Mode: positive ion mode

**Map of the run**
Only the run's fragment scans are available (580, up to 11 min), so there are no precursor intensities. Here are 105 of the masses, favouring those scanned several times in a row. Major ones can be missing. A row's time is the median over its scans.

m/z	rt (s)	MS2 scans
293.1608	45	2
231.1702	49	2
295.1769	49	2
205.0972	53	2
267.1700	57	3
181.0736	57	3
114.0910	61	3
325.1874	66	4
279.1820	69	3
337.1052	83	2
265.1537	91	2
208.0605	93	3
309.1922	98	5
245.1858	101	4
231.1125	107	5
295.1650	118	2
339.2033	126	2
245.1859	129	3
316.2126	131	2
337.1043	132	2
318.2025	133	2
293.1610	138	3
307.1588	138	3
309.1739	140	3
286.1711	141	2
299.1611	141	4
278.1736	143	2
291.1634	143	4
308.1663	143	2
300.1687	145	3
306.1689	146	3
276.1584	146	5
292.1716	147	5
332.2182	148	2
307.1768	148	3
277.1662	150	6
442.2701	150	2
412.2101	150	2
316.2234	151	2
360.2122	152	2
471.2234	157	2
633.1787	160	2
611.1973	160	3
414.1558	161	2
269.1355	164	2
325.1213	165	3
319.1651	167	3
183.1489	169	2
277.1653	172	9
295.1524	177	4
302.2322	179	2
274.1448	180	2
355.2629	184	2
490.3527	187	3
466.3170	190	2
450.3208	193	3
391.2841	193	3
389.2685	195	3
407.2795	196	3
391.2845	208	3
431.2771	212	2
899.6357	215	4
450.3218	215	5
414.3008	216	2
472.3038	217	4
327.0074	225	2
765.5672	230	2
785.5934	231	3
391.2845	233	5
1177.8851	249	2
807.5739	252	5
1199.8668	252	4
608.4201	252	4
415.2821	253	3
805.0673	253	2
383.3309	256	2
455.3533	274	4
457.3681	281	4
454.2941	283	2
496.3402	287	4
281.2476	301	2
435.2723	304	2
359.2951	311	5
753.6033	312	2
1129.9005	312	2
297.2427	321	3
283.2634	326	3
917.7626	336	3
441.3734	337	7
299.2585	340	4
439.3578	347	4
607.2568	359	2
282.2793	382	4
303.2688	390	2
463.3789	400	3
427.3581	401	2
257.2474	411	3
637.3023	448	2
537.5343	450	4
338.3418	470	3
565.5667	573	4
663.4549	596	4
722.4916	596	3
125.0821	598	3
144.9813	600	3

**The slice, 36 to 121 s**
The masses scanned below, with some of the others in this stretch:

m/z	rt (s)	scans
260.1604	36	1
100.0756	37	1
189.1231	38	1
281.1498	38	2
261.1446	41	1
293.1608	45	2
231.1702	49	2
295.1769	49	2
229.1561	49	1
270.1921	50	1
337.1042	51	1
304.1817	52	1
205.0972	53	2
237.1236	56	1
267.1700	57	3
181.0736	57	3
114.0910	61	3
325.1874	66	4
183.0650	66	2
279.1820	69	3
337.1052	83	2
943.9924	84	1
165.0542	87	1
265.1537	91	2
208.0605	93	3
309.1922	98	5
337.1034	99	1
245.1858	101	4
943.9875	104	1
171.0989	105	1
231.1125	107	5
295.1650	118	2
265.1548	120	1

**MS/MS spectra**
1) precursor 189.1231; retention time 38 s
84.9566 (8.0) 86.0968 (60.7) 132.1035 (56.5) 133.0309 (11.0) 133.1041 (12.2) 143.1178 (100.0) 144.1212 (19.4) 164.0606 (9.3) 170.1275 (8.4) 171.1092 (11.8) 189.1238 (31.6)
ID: [M+H]+ of Gly-Leu (C8H16N2O3); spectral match. CC(C)CC(NC(=O)CN)C(=O)O Stereochemistry is not determined. Belongs to Organic acids and derivatives / Carboxylic acids and derivatives.
Fragment ions: 86.0968 C5H12N+ loss of C3H5NO3; 143.1178 C7H15N2O+ loss of CH2O2; 189.1238 precursor

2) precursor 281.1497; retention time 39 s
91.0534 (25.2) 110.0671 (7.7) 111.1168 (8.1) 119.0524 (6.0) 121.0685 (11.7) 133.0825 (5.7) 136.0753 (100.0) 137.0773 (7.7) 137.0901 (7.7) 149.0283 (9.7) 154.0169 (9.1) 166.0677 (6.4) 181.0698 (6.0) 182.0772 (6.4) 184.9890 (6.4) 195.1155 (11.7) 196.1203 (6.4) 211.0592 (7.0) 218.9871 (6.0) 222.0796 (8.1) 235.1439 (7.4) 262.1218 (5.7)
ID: Ion C14H21N2O4+, likely [M+H]+ of C14H20N2O4; structure open. Confidence 0.96. Likely class: Carboxylic acids and derivatives.
Fragment ions: 91.0534 C7H7+ loss of C7H14N2O4; 111.1168 C8H15+ loss of C6H6N2O4; 136.0753 C8H10NO+ loss of C6H11NO3; 235.1439 C13H19N2O2+ loss of CH2O2
Possible structures for C14H20N2O4 [M+H]+ (probability): Tyrosyl-Valine, CC(C)C(NC(=O)C(N)Cc1ccc(O)cc1)C(=O)O, p=0.14; CCCC(NC(=O)C(N)Cc1ccc(O)cc1)C(=O)O (in silico), p=0.07; CCCC(N)C(=O)NC(Cc1ccc(O)cc1)C(=O)O, p=0.04; none of these, p=0.75

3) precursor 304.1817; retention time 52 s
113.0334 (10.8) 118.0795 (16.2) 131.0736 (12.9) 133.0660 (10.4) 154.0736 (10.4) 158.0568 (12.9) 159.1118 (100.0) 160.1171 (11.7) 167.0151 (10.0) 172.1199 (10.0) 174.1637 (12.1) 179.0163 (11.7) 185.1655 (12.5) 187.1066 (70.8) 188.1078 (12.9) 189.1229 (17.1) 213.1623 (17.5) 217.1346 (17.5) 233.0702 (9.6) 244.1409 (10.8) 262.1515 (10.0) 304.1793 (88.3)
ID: No formula scored well. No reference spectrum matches.

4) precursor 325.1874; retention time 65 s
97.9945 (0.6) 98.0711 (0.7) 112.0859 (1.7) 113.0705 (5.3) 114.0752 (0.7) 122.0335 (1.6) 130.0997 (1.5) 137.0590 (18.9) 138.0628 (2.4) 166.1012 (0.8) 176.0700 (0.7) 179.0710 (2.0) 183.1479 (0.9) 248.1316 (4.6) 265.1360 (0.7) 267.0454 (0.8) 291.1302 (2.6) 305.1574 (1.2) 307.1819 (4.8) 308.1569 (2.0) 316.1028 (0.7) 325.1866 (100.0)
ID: Ion C15H25N4O4+, likely [M+H]+ of C15H24N4O4; structure open. Confidence 0.77.
Fragment ions: 112.0859 C5H10N3+; 113.0705 C5H9N2O+; 137.0590 C8H9O2+ loss of C7H16N4O2; 179.0710 C10H11O3+ loss of C5H14N4O; 183.1479 C10H19N2O+ loss of C5H6N2O3; 325.1866 precursor
Possible structures for C15H24N4O4 [M+H]+ (probability): COc1cc(CCC(=O)NCCC(O)CNC(=N)N)ccc1O (in silico), p=0.16; none of these, p=0.84

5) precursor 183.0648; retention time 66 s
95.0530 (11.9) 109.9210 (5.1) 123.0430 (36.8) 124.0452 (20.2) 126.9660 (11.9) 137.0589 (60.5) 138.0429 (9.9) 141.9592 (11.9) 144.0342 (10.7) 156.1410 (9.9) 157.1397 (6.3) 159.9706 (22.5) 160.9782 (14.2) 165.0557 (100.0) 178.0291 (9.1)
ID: Ion formula C9H11O4+; adduct and structure open. This scan alone may not settle the call.

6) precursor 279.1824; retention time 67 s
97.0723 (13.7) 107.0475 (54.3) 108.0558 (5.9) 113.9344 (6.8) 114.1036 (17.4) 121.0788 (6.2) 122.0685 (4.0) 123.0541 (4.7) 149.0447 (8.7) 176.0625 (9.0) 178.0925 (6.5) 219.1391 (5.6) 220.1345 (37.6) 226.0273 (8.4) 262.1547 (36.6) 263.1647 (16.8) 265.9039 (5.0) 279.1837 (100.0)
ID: Losses from the precursor: NH3 to 262.1547. Candidate ion formulas, none certain: C14H23N4O2+, score 0.75. If right, neutral C14H22N4O2, [M+H]+. Under C14H23N4O2+: assigned ions: 262.1547 C14H20N3O2+, 220.1345 C13H18NO2+, 149.0447 C6H5N4O+, 123.0541 C6H7N2O+, 108.0558 C5H6N3+. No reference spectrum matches.

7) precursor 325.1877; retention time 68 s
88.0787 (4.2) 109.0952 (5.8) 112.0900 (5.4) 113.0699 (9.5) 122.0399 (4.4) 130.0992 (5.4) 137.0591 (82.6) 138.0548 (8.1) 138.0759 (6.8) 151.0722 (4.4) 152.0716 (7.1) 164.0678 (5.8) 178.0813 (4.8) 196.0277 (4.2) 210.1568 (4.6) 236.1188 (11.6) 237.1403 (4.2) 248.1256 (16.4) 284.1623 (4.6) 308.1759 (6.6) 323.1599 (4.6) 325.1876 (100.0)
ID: Ion C15H25N4O4+, likely [M+H]+ of C15H24N4O4; structure open. This scan alone may not settle the call. Confidence 0.74.
Fragment ions: 113.0699 C5H9N2O+; 137.0591 C8H9O2+ loss of C7H16N4O2; 138.0548 C7H8NO2+ loss of C8H17N3O2; 138.0759 C4H12NO4+ loss of C11H13N3; 151.0722 C4H11N2O4+ loss of C11H14N2; 178.0813 C5H12N3O4+ loss of C10H13N; 236.1188 C15H14N3+; 248.1256 C12H16N4O2+•; 325.1876 precursor
Possible structures for C15H24N4O4 [M+H]+ (probability): COc1cc(CCC(=O)NCCC(O)CNC(=N)N)ccc1O (in silico), p=0.12; none of these, p=0.88

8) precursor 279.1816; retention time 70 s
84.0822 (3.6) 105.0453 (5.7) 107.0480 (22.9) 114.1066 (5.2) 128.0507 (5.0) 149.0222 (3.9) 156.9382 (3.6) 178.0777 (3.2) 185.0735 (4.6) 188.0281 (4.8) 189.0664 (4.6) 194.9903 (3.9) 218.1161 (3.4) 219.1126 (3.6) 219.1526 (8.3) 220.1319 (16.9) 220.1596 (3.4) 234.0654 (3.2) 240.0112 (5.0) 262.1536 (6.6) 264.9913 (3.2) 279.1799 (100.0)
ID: Best ion formula, uncertain: C14H23N4O2+. Confidence 0.66.
Fragment ions: 105.0453 C6H5N2+ loss of C8H18N2O2; 219.1126 C12H15N2O2+ loss of C2H8N2; 262.1536 C14H20N3O2+ loss of NH3; 279.1799 precursor
Possible structures for C14H22N4O2 [M+H]+ (probability): N=C(N)NCCCCNC(=O)CCc1ccc(O)cc1 (in silico), p=0.08; Cc1ccc(OCC(=O)NCCCCNC(=N)N)cc1 (in silico), p=0.05; none of these, p=0.87

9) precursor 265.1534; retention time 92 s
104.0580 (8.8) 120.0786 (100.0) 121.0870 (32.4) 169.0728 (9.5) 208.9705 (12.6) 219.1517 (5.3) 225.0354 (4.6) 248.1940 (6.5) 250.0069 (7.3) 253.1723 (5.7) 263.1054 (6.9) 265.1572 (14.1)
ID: Ion C14H21N2O3+, likely [M+H]+ of C14H20N2O3; structure open. This scan alone may not settle the call. Confidence 0.82.
Possible structures for C14H20N2O3 [M+H]+ (probability): 2-(butylcarbamoylamino)-3-phenylpropanoic acid, CCCCNC(=O)NC(Cc1ccccc1)C(=O)O, p=0.16; Phenylalanylvaline, CC(C)C(NC(=O)C(N)Cc1ccccc1)C(=O)O, p=0.10; Phenamide, CC(C)(N)CC(=O)NC(Cc1ccccc1)C(=O)O, p=0.03; none of these, p=0.71

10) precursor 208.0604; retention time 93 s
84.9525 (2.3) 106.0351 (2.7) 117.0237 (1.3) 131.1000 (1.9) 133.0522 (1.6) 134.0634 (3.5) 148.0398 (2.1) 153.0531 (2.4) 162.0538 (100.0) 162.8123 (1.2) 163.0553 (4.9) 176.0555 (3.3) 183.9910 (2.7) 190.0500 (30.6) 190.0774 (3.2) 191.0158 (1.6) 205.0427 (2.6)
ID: Ion C10H10NO4+, likely [M+H]+ of C10H9NO4; structure open. This scan alone may not settle the call. Confidence 0.92.
Fragment ions: 162.0538 C9H8NO2+ loss of CH2O2; 190.0500 C10H8NO3+ loss of H2O

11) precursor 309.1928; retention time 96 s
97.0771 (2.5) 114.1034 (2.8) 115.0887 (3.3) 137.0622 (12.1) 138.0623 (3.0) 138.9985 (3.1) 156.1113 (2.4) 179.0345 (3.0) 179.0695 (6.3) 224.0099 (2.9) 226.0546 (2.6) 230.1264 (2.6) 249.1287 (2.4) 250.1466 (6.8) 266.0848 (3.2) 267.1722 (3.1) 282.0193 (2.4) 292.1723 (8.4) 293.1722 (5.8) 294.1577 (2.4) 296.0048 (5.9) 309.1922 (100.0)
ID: Best ion formula, uncertain: C15H25N4O3+. This scan alone may not settle the call.

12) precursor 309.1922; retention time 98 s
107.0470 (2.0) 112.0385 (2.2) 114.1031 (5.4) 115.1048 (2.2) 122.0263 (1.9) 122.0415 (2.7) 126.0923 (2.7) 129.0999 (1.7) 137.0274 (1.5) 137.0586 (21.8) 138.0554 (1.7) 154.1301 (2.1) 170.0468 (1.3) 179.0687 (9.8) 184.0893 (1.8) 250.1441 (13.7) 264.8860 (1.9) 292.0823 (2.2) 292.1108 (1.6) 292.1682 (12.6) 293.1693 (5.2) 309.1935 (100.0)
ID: Best ion formula, uncertain: C15H25N4O3+. Confidence 0.56.
Fragment ions: 112.0385 C5H6NO2+ loss of C10H19N3O; 114.1031 C5H12N3+ loss of C10H13NO3; 126.0923 C7H12NO+ loss of C8H13N3O2; 138.0554 C7H8NO2+ loss of C8H17N3O; 179.0687 C8H9N3O2+•; 250.1441 C14H20NO3+ loss of CH5N3; 309.1935 precursor

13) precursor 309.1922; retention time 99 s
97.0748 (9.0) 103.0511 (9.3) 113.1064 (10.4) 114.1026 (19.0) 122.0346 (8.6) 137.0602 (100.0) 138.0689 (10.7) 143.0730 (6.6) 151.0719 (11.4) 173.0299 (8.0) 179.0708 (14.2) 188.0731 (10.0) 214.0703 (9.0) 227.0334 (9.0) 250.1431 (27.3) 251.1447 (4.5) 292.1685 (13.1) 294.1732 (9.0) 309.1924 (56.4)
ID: Ion C15H25N4O3+, likely [M+H]+ of C15H24N4O3; structure open. Confidence 0.77.
Fragment ions: 103.0511 C3H7N2O2+; 113.1064 C6H13N2+ loss of C9H12N2O3; 114.1026 C5H12N3+ loss of C10H13NO3; 122.0346 C5H4N3O+ loss of C10H21NO2; 137.0602 C8H9O2+ loss of C7H16N4O; 179.0708 C10H11O3+ loss of C5H14N4; 250.1431 C14H20NO3+ loss of CH5N3; 309.1924 precursor
Possible structures for C15H24N4O3 [M+H]+ (probability): COc1cc(CCC(=O)NCCCCNC(=N)N)ccc1O (in silico), p=0.17; none of these, p=0.83

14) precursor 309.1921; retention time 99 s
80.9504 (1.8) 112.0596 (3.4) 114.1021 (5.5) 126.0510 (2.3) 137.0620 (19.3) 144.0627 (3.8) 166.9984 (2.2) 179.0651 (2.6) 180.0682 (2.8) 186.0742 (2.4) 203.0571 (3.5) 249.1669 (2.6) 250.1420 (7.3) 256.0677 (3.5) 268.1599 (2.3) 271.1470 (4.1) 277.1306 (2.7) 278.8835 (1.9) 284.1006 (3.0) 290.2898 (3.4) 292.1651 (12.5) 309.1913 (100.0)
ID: Best ion formula, uncertain: C15H25N4O3+. This scan alone may not settle the call.

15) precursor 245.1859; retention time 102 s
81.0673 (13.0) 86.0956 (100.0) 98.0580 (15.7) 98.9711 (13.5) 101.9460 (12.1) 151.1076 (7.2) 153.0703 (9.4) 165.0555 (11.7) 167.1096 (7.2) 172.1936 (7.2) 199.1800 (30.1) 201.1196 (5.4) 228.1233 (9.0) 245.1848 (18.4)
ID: Ion C12H25N2O3+, likely [M+H]+ of C12H24N2O3; structure open. Confidence 0.81. Likely class: Carboxylic acids and derivatives.
Fragment ions: 86.0956 C5H12N+ loss of C7H13NO3; 151.1076 C5H15N2O3+ loss of C7H10; 199.1800 C11H23N2O+ loss of CH2O2; 245.1848 precursor
Possible structures for C12H24N2O3 [M+H]+ (probability): H-Leu-Ile-OH, CCC(C)C(NC(=O)C(N)CC(C)C)C(=O)O, p=0.10; Leucylleucine, CC(C)CC(N)C(=O)NC(CC(C)C)C(=O)O, p=0.09; H-Ile-Leu-OH, CCC(C)C(N)C(=O)NC(CC(C)C)C(=O)O, p=0.04; Isoleucylisoleucine, CCC(C)C(N)C(=O)NC(C(=O)O)C(C)CC, p=0.03; none of these, p=0.74

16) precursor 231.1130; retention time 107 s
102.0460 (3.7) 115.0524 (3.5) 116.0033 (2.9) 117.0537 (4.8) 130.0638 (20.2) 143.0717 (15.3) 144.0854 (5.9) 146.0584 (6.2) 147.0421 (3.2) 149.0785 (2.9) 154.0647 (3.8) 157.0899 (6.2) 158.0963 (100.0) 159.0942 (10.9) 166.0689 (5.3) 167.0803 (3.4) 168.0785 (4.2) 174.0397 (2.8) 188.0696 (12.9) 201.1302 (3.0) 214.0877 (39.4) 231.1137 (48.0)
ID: [M+H]+ of C13H14N2O2, probably Tetrahydroharman-3-carboxylic acid, CC1NC(C(=O)O)Cc2c1[nH]c1ccccc21. Confidence 0.80. Likely class: Harmala alkaloids. This scan alone may not settle the call.
Fragment ions: 143.0717 C10H9N+•; 158.0963 C11H12N+ loss of C2H3NO2; 188.0696 C11H10NO2+ loss of C2H5N; 231.1137 precursor
Possible structures for C13H14N2O2 [M+H]+ (probability): Tetrahydroharman-3-carboxylic acid, CC1NC(C(=O)O)Cc2c1[nH]c1ccccc21, p=0.80; none of these, p=0.20

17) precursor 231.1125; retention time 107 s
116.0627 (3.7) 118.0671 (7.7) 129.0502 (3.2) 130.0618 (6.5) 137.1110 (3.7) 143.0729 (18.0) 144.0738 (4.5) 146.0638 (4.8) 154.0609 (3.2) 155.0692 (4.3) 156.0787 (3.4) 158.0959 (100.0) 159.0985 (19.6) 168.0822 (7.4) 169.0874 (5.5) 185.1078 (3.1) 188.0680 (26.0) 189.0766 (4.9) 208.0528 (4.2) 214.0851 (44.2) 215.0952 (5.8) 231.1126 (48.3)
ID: [M+H]+ of C13H14N2O2, probably Tetrahydroharman-3-carboxylic acid, CC1NC(C(=O)O)Cc2c1[nH]c1ccccc21. Confidence 0.80. Likely class: Harmala alkaloids. This scan alone may not settle the call.
Fragment ions: 143.0729 C10H9N+•; 158.0959 C11H12N+ loss of C2H3NO2; 214.0851 C13H12NO2+ loss of NH3; 231.1126 precursor
Possible structures for C13H14N2O2 [M+H]+ (probability): Tetrahydroharman-3-carboxylic acid, CC1NC(C(=O)O)Cc2c1[nH]c1ccccc21, p=0.80; none of these, p=0.20

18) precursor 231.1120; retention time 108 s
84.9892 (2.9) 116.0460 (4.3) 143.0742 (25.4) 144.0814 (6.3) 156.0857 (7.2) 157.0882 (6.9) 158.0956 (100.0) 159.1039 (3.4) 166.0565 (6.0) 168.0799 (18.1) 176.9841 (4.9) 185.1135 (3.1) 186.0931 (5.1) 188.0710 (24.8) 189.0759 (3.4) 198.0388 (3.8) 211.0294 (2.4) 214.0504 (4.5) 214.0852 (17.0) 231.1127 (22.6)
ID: [M+H]+ of C13H14N2O2, probably Tetrahydroharman-3-carboxylic acid, CC1NC(C(=O)O)Cc2c1[nH]c1ccccc21. Confidence 0.83. Likely class: Harmala alkaloids.
Fragment ions: 144.0814 C10H10N+ loss of C3H5NO2; 158.0956 C11H12N+ loss of C2H3NO2; 168.0799 C12H10N+ loss of CH5NO2; 188.0710 C11H10NO2+ loss of C2H5N; 214.0852 C13H12NO2+ loss of NH3; 231.1127 precursor
Possible structures for C13H14N2O2 [M+H]+ (probability): Tetrahydroharman-3-carboxylic acid, CC1NC(C(=O)O)Cc2c1[nH]c1ccccc21, p=0.83; none of these, p=0.17

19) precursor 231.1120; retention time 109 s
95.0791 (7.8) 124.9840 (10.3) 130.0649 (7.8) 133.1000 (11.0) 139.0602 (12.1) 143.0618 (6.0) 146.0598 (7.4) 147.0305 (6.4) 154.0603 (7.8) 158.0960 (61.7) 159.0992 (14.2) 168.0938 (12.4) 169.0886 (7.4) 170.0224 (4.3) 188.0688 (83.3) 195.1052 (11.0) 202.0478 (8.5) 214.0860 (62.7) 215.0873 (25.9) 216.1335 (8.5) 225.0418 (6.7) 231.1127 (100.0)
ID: Ion formula C13H15N2O2+; adduct and structure open.

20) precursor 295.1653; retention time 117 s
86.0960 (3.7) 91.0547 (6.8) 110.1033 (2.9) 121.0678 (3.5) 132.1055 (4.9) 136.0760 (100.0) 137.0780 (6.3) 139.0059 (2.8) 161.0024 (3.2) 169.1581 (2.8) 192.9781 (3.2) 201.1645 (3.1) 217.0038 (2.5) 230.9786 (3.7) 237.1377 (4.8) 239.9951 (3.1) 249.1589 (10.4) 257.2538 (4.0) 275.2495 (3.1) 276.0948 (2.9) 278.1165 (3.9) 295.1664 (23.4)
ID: [M+H]+ of C15H22N2O4; a weak lead is H-Tyr-Leu-OH, CC(C)CC(NC(=O)C(N)Cc1ccc(O)cc1)C(=O)O or something close to it. Confidence 0.59. Likely class: Carboxylic acids and derivatives.
Fragment ions: 91.0547 C7H7+; 136.0760 C8H10NO+ loss of C7H13NO3; 249.1589 C14H21N2O2+ loss of CH2O2; 295.1664 precursor

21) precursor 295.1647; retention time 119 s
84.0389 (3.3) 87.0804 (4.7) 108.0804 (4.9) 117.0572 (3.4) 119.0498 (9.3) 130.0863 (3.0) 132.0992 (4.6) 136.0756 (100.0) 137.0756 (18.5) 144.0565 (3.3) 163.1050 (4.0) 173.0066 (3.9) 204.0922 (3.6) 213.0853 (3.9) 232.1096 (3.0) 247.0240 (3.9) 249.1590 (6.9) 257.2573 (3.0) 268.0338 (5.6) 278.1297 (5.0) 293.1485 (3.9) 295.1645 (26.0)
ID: C15H22N2O4, [M+H]+: H-Tyr-Leu-OH or an isomer (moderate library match). CC(C)CC(NC(=O)C(N)Cc1ccc(O)cc1)C(=O)O Alternative with the same formula: H-Tyr-Ile-OH (CCC(C)C(NC(=O)C(N)Cc1ccc(O)cc1)C(=O)O). (Carboxylic acids and derivatives).
Fragment ions: 119.0498 C8H7O+ loss of C7H16N2O3; 130.0863 C6H12NO2+ loss of C9H11NO2; 136.0756 C8H10NO+ loss of C7H13NO3; 249.1590 C14H21N2O2+ loss of CH2O2; 295.1645 precursor

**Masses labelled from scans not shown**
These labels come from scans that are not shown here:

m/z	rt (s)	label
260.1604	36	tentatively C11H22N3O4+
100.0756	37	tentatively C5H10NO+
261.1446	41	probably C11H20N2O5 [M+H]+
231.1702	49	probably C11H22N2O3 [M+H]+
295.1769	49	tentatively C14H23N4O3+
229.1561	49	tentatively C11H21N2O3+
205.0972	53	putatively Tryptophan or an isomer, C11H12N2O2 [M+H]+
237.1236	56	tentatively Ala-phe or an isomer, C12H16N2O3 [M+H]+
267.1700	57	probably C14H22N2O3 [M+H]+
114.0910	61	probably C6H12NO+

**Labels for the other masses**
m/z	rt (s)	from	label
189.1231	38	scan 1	putatively Gly-Leu or an isomer, C8H16N2O3 [M+H]+
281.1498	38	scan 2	probably C14H20N2O4 [M+H]+
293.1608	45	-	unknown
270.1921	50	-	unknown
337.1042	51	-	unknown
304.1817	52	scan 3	unknown
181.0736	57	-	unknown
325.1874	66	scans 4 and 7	probably C15H24N4O4 [M+H]+
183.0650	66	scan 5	probably C9H11O4+
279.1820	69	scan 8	tentatively C14H23N4O2+
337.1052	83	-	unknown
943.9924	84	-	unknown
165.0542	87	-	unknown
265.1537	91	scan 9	probably C14H20N2O3 [M+H]+
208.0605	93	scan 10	probably C10H9NO4 [M+H]+
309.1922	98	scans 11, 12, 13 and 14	probably C15H24N4O3 [M+H]+
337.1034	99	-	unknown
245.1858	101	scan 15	probably C12H24N2O3 [M+H]+
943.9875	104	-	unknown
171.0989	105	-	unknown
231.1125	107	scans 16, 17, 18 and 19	likely Tetrahydroharman-3-carboxylic acid, C13H14N2O2 [M+H]+
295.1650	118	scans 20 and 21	tentatively H-Tyr-Leu-OH or an isomer, C15H22N2O4 [M+H]+
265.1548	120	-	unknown